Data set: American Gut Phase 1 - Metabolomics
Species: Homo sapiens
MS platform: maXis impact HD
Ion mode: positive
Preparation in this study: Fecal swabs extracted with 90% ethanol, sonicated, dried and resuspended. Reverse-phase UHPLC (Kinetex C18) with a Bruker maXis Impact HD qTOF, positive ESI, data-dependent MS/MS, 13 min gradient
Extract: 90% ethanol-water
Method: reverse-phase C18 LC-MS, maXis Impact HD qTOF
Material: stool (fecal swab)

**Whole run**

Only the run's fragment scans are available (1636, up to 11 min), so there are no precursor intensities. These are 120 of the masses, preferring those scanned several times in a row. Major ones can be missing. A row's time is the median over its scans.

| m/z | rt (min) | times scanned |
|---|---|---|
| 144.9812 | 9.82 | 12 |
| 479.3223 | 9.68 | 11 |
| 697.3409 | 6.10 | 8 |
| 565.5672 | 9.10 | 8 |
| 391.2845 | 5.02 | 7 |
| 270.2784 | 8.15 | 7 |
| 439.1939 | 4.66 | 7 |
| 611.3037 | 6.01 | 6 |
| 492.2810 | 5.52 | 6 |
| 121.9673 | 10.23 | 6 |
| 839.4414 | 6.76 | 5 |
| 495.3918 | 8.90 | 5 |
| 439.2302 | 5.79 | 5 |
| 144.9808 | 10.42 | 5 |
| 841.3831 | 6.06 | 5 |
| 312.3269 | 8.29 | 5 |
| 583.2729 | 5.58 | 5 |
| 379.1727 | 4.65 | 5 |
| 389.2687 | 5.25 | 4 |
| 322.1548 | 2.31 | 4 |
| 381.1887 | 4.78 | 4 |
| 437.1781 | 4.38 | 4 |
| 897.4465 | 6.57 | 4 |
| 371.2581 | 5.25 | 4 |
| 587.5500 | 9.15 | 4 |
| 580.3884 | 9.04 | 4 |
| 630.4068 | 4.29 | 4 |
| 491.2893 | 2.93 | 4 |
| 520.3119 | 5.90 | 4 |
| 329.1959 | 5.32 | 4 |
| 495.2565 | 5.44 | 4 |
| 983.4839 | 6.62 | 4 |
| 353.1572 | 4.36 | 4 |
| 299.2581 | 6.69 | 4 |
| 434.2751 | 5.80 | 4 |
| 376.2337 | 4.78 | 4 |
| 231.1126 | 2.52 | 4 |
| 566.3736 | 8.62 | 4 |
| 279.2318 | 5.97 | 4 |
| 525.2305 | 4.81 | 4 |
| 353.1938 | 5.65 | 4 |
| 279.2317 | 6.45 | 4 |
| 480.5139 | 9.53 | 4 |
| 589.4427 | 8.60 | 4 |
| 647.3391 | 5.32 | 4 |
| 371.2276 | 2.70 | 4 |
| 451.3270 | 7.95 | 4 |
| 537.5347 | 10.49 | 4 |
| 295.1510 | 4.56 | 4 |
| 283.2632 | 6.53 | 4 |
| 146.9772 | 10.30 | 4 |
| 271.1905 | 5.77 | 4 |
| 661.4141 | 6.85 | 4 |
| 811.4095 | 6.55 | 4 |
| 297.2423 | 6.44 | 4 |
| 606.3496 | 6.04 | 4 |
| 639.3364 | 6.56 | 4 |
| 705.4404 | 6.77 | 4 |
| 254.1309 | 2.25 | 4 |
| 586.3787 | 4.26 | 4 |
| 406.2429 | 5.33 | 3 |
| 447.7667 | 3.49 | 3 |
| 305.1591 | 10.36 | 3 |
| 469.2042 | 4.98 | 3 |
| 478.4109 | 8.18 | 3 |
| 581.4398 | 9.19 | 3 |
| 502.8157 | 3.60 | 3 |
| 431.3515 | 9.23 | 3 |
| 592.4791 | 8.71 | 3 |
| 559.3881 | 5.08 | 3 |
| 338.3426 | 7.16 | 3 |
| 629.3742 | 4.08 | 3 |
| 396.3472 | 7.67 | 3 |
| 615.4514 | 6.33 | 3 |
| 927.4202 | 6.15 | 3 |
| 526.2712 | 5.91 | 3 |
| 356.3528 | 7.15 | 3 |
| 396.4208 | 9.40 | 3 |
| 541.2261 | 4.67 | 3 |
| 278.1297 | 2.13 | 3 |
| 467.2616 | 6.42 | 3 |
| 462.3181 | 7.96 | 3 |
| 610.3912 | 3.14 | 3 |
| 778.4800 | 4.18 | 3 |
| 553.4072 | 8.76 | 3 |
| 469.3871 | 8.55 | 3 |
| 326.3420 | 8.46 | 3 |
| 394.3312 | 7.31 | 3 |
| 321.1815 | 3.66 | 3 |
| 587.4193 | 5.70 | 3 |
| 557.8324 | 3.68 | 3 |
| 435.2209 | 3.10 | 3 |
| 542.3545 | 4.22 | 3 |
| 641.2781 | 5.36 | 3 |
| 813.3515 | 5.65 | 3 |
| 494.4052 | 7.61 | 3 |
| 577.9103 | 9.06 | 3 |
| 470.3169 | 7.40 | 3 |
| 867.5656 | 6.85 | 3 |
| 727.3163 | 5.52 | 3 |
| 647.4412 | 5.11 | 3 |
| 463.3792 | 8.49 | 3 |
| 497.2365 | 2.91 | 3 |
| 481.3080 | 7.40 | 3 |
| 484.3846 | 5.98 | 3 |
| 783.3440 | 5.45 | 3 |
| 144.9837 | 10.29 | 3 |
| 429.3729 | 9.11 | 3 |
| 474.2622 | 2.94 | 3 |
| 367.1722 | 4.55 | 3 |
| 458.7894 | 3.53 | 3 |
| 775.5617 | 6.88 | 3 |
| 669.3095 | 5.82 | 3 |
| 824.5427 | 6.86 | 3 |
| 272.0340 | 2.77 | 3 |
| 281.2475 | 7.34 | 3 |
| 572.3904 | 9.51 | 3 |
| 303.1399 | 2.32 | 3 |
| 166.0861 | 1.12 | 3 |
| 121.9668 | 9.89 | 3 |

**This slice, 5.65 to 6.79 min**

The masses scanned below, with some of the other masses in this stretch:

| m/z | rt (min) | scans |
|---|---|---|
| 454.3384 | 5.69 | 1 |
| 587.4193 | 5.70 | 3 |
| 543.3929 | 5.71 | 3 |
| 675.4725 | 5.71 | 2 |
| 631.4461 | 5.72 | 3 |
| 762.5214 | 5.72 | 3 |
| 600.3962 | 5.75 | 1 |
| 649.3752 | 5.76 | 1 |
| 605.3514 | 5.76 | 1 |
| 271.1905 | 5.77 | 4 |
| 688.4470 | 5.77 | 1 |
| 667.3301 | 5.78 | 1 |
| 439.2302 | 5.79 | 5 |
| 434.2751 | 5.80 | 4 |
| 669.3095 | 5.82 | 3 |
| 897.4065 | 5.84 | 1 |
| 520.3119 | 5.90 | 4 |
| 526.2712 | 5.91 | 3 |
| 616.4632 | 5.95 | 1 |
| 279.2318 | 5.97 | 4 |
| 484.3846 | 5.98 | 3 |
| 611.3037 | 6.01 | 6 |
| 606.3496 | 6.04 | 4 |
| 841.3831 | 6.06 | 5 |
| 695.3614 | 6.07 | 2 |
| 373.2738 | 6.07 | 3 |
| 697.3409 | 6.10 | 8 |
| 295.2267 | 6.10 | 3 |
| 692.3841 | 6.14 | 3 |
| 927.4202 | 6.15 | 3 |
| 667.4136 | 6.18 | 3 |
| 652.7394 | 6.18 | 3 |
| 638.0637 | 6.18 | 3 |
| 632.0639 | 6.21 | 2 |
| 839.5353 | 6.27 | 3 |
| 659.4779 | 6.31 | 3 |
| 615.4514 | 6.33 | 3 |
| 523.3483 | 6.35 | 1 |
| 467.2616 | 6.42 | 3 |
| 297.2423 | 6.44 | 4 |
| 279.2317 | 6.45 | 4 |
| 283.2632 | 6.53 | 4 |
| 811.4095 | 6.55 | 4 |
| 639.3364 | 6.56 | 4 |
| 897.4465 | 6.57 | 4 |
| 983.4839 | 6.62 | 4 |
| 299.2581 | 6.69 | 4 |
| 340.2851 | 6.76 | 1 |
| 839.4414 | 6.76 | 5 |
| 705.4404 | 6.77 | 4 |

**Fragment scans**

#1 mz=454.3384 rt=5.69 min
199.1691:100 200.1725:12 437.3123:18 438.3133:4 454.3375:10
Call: Assigned ions: 437.3123 C22H45O8+, 199.1691 C12H23O2+. [M+NH4]+ of C22H44O8, probably CCCCCCCCCC(=O)OCCOCCOCCOCCOCCOCCO. Likely class: Fatty Acyls.
Chance of each structure for C22H44O8 [M+NH4]+: CCCCCCCCCC(=O)OCCOCCOCCOCCOCCOCCO, p=0.77; other, p=0.23

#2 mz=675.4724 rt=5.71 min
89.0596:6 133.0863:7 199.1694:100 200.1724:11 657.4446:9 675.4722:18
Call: [M+NH4]+ of C32H64O13; best candidate, uncertain: CCCCCCCCCC(=O)OCCOCCOCCOCCOCCOCCOCCOCCOCCOCCOCCO. The selected precursor is its M+1 isotope peak.

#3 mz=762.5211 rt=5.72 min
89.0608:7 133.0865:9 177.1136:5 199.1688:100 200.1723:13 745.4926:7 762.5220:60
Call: Fragment formulas: 745.4926 C36H73O15+, 199.1688 C12H23O2+. [M+NH4]+ of C36H72O15, probably CCCCCCCCCC(=O)OCCOCCOCCOCCOCCOCCOCCOCCOCCOCCOCCOCCOCCO.
Chance of each structure for C36H72O15 [M+NH4]+: CCCCCCCCCC(=O)OCCOCCOCCOCCOCCOCCOCCOCCOCCOCCOCCOCCOCCO, p=0.73; other, p=0.27

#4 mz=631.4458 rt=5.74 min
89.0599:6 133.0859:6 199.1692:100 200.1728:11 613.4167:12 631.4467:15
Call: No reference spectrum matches. Formula: undetermined. Fragments with one fitting formula: 89.0599 C4H9O2+.

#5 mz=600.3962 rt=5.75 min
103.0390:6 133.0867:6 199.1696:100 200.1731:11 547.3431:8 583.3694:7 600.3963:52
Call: Ion formula probably C28H58NO12+. A better scan would help confirm this.

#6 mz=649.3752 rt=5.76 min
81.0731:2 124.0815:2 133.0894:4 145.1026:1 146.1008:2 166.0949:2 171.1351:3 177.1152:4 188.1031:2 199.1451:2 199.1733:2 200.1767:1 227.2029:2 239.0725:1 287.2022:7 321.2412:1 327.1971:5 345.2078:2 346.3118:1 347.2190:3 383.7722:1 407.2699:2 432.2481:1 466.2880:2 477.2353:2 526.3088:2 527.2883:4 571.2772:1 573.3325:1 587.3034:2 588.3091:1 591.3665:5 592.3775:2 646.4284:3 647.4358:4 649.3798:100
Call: Ion formula probably C30H58NaO13+. A better scan would help confirm this.

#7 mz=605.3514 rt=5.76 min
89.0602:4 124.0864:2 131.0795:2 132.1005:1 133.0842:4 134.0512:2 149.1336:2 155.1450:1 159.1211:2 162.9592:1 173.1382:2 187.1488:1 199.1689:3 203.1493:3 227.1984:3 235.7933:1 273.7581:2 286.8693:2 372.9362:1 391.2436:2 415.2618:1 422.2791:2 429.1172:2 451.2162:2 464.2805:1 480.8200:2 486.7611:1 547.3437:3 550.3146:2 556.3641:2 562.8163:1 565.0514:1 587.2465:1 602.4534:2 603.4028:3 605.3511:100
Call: Ion formula C28H54NaO12+; adduct and structure open. A better scan would help confirm this.

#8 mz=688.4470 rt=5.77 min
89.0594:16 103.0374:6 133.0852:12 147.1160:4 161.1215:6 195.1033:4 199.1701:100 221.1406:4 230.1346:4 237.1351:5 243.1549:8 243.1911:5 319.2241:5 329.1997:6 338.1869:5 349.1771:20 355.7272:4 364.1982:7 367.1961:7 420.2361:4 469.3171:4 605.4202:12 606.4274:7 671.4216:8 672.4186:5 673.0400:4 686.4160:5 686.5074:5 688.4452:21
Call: Peaks explained: 672.4186 C31H62NO14+, 671.4216 C32H63O14+, 367.1961 C16H31O9+, 349.1771 C23H25O3+, 199.1701 C12H23O2+, 89.0594 C4H9O2+. Ion formula probably C32H66NO14+.

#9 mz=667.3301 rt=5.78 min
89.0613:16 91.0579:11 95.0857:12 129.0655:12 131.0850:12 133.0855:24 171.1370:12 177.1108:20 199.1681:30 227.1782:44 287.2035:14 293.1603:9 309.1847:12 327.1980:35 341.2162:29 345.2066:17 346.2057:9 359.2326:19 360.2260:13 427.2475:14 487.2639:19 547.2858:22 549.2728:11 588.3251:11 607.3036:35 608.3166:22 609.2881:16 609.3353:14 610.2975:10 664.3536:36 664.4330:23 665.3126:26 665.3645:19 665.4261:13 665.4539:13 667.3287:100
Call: Assigned ions: 341.2162 C15H33O8+, 227.1782 C17H23+, 199.1681 C12H23O2+. Ion formula probably C32H52NaO13+.

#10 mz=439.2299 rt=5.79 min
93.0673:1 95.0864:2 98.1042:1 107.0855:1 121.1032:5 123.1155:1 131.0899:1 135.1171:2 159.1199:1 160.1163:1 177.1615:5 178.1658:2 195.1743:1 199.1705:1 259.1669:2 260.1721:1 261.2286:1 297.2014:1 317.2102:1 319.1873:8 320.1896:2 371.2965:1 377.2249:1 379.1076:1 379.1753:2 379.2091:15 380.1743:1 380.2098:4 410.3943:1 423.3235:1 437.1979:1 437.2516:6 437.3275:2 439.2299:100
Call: Ion formula probably C21H36NaO8+. A better scan would help confirm this.

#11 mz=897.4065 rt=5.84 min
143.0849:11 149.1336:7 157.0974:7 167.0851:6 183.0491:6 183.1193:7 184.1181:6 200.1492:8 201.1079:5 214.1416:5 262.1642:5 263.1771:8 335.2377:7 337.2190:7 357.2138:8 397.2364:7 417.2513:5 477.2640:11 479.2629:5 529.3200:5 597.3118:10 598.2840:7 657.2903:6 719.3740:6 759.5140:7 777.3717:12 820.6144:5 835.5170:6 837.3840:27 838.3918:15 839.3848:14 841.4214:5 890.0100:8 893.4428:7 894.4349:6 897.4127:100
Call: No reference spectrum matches. Formula: undetermined. Precursor loses C2H4O2 to 837.3840. Fragments with one fitting formula: 143.0849 C11H11+.

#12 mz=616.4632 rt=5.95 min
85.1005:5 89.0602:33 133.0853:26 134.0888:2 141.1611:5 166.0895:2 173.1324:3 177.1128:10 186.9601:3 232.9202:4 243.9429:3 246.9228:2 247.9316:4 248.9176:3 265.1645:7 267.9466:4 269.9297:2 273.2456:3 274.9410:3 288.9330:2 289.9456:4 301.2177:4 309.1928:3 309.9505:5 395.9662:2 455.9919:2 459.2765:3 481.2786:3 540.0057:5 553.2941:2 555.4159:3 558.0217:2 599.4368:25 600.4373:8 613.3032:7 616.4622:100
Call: Assigned product ions: 599.4368 C30H63O11+, 89.0602 C4H9O2+. Ion C30H66NO11+, likely [M+NH4]+ of C30H62O11; structure open.
Chance of each structure for C30H62O11 [M+NH4]+: CCCCCCCCCCOCCOCCOCCOCCOCCOCCOCCOCCOCCOCCO, p=0.46; other, p=0.54

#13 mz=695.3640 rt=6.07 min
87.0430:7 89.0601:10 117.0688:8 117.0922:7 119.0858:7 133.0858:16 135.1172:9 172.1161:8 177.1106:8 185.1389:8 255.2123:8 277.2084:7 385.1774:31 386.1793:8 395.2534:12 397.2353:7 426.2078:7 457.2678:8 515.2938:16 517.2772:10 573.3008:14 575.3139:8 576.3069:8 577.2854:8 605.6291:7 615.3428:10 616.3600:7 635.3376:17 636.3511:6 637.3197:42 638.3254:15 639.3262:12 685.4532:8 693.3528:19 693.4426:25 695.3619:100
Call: Ion formula probably C34H56NaO13+. A better scan would help confirm this.

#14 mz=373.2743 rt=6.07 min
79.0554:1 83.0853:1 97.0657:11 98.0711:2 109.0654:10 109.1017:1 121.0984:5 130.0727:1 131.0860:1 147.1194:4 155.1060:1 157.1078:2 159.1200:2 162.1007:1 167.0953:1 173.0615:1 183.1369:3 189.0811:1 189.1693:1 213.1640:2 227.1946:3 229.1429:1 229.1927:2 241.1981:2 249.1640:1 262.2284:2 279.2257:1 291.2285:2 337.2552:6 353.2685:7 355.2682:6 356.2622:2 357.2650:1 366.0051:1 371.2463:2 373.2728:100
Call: Assigned product ions: 213.1640 C16H21+, 183.1369 C11H19O2+, 155.1060 C9H15O2+, 109.0654 C7H9O+. Ion formula C24H37O3+; adduct and structure open.

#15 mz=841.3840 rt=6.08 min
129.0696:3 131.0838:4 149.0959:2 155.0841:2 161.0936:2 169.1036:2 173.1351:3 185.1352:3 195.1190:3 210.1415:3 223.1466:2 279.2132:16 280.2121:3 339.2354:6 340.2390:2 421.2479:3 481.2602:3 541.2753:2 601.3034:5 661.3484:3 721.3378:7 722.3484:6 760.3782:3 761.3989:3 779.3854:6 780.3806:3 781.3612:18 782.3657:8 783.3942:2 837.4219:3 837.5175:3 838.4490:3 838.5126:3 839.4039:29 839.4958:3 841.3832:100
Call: Ion formula probably C39H62NaO18+. This ion alone may not settle the call.

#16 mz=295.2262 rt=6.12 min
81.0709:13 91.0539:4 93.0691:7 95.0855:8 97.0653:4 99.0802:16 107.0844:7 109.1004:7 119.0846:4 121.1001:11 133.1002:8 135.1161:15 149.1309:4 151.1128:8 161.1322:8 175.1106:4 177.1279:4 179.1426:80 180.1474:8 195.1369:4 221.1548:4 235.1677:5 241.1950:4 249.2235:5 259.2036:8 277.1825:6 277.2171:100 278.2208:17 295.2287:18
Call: Neutral losses: H2O (water) to 277.2171, H4O2 (two waters) to 259.2036. Lipid FA 18:3;O (C18H30O3, [M+H]+), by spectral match.

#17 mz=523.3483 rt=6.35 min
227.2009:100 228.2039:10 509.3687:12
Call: Ion C26H51O10+, likely [M+H]+ of C26H50O10; structure open.
Chance of each structure for C26H50O10 [M+H]+: polysorbate 20, CCCCCCCCCCCC(=O)OCCOCC(OCCO)C1OCC(OCCO)C1OCCO, p=0.36; CCCCCCCCCCCC(=O)OCCOCCOCCOCCOCCOCCOCC(=O)O, p=0.19; other, p=0.45

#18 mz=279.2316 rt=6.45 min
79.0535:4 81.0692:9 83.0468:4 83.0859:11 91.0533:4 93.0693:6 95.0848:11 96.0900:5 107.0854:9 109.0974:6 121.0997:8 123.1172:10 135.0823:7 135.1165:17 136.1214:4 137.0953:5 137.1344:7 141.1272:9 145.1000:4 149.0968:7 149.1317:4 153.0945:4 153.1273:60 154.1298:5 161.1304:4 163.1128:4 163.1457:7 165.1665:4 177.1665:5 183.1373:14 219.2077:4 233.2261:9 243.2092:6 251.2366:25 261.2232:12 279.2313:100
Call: Fragment formulas: 251.2366 C17H31O+, 153.1273 C10H17O+, 135.1165 C10H15+. Ion formula C18H31O2+; adduct and structure open.

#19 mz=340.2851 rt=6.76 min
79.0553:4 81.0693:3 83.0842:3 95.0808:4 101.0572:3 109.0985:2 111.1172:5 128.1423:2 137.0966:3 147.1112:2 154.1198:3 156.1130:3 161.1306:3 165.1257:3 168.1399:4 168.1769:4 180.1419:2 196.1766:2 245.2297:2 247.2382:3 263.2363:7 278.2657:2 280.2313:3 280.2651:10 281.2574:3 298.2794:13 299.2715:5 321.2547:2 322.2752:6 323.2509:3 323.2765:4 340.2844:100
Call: Fragments: 322.2752 C20H36NO2+, 263.2363 C18H31O+, 137.0966 C9H13O+, 128.1423 C8H18N+, 111.1172 C8H15+, 81.0693 C6H9+. Ion formula C20H38NO3+; adduct and structure open.

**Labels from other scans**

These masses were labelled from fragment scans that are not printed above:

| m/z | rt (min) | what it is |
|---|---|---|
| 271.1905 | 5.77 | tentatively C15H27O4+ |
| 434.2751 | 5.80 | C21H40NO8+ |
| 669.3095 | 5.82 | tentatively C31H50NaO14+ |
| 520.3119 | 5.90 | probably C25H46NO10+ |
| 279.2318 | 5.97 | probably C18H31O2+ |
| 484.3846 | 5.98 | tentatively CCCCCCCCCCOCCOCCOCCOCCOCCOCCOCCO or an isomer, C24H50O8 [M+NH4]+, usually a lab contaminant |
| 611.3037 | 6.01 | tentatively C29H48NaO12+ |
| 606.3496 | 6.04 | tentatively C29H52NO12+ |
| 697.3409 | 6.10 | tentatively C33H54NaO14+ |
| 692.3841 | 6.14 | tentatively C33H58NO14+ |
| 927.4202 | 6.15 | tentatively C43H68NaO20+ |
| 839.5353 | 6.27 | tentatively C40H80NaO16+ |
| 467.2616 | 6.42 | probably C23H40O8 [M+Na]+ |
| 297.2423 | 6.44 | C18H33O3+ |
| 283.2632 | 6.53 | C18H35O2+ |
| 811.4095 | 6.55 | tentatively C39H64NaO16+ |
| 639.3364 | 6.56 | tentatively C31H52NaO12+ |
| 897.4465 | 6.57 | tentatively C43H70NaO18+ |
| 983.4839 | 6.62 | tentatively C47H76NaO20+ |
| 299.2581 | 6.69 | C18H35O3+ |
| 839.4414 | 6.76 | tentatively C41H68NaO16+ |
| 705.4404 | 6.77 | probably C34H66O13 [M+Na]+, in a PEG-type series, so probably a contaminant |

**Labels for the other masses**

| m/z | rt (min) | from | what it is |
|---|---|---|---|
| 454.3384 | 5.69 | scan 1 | likely CCCCCCCCCC(=O)OCCOCCOCCOCCOCCOCCO, C22H44O8 [M+NH4]+, usually a lab contaminant |
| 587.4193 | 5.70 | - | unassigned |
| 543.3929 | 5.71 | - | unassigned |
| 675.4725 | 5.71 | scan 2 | perhaps an isotope peak of C32H68NO13+ |
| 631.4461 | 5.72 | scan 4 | unassigned |
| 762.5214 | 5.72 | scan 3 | likely CCCCCCCCCC(=O)OCCOCCOCCOCCOCCOCCOCCOCCOCCOCCOCCOCCOCCO, C36H72O15 [M+NH4]+, usually a lab contaminant |
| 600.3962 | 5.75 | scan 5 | tentatively C28H58NO12+ |
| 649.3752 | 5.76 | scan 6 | tentatively C30H58NaO13+ |
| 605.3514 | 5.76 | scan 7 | probably C28H54NaO12+ |
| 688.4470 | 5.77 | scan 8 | tentatively C32H66NO14+ |
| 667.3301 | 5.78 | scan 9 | tentatively C32H52NaO13+ |
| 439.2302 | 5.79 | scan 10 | tentatively C21H36NaO8+ |
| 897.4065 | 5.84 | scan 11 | unassigned |
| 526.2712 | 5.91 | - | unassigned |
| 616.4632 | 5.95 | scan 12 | probably C30H62O11 [M+NH4]+ |
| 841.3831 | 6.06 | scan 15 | tentatively C39H62NaO18+ |
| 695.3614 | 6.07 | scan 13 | tentatively C34H56NaO13+ |
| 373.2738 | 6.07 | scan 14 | probably C24H37O3+ |
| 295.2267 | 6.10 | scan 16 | putatively FA 18:3;O, C18H30O3 [M+H]+ |
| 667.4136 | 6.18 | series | likely a PEG-type polymer or detergent, in a series with steps of C2H4O |
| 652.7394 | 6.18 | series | likely a PEG-type polymer or detergent, in a series with steps of C2H4O |
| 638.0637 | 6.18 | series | likely a PEG-type polymer or detergent, in a series with steps of C2H4O |
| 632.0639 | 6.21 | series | likely a PEG-type polymer or detergent, in a series with steps of C2H4O |
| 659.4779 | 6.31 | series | likely a PEG-type polymer or detergent, in a series with steps of C2H4O |
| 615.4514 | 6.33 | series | likely a PEG-type polymer or detergent, in a series with steps of C2H4O |
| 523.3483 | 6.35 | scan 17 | probably C26H50O10 [M+H]+ |
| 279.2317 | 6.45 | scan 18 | C18H31O2+ |
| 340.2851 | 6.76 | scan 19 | probably C20H38NO3+ |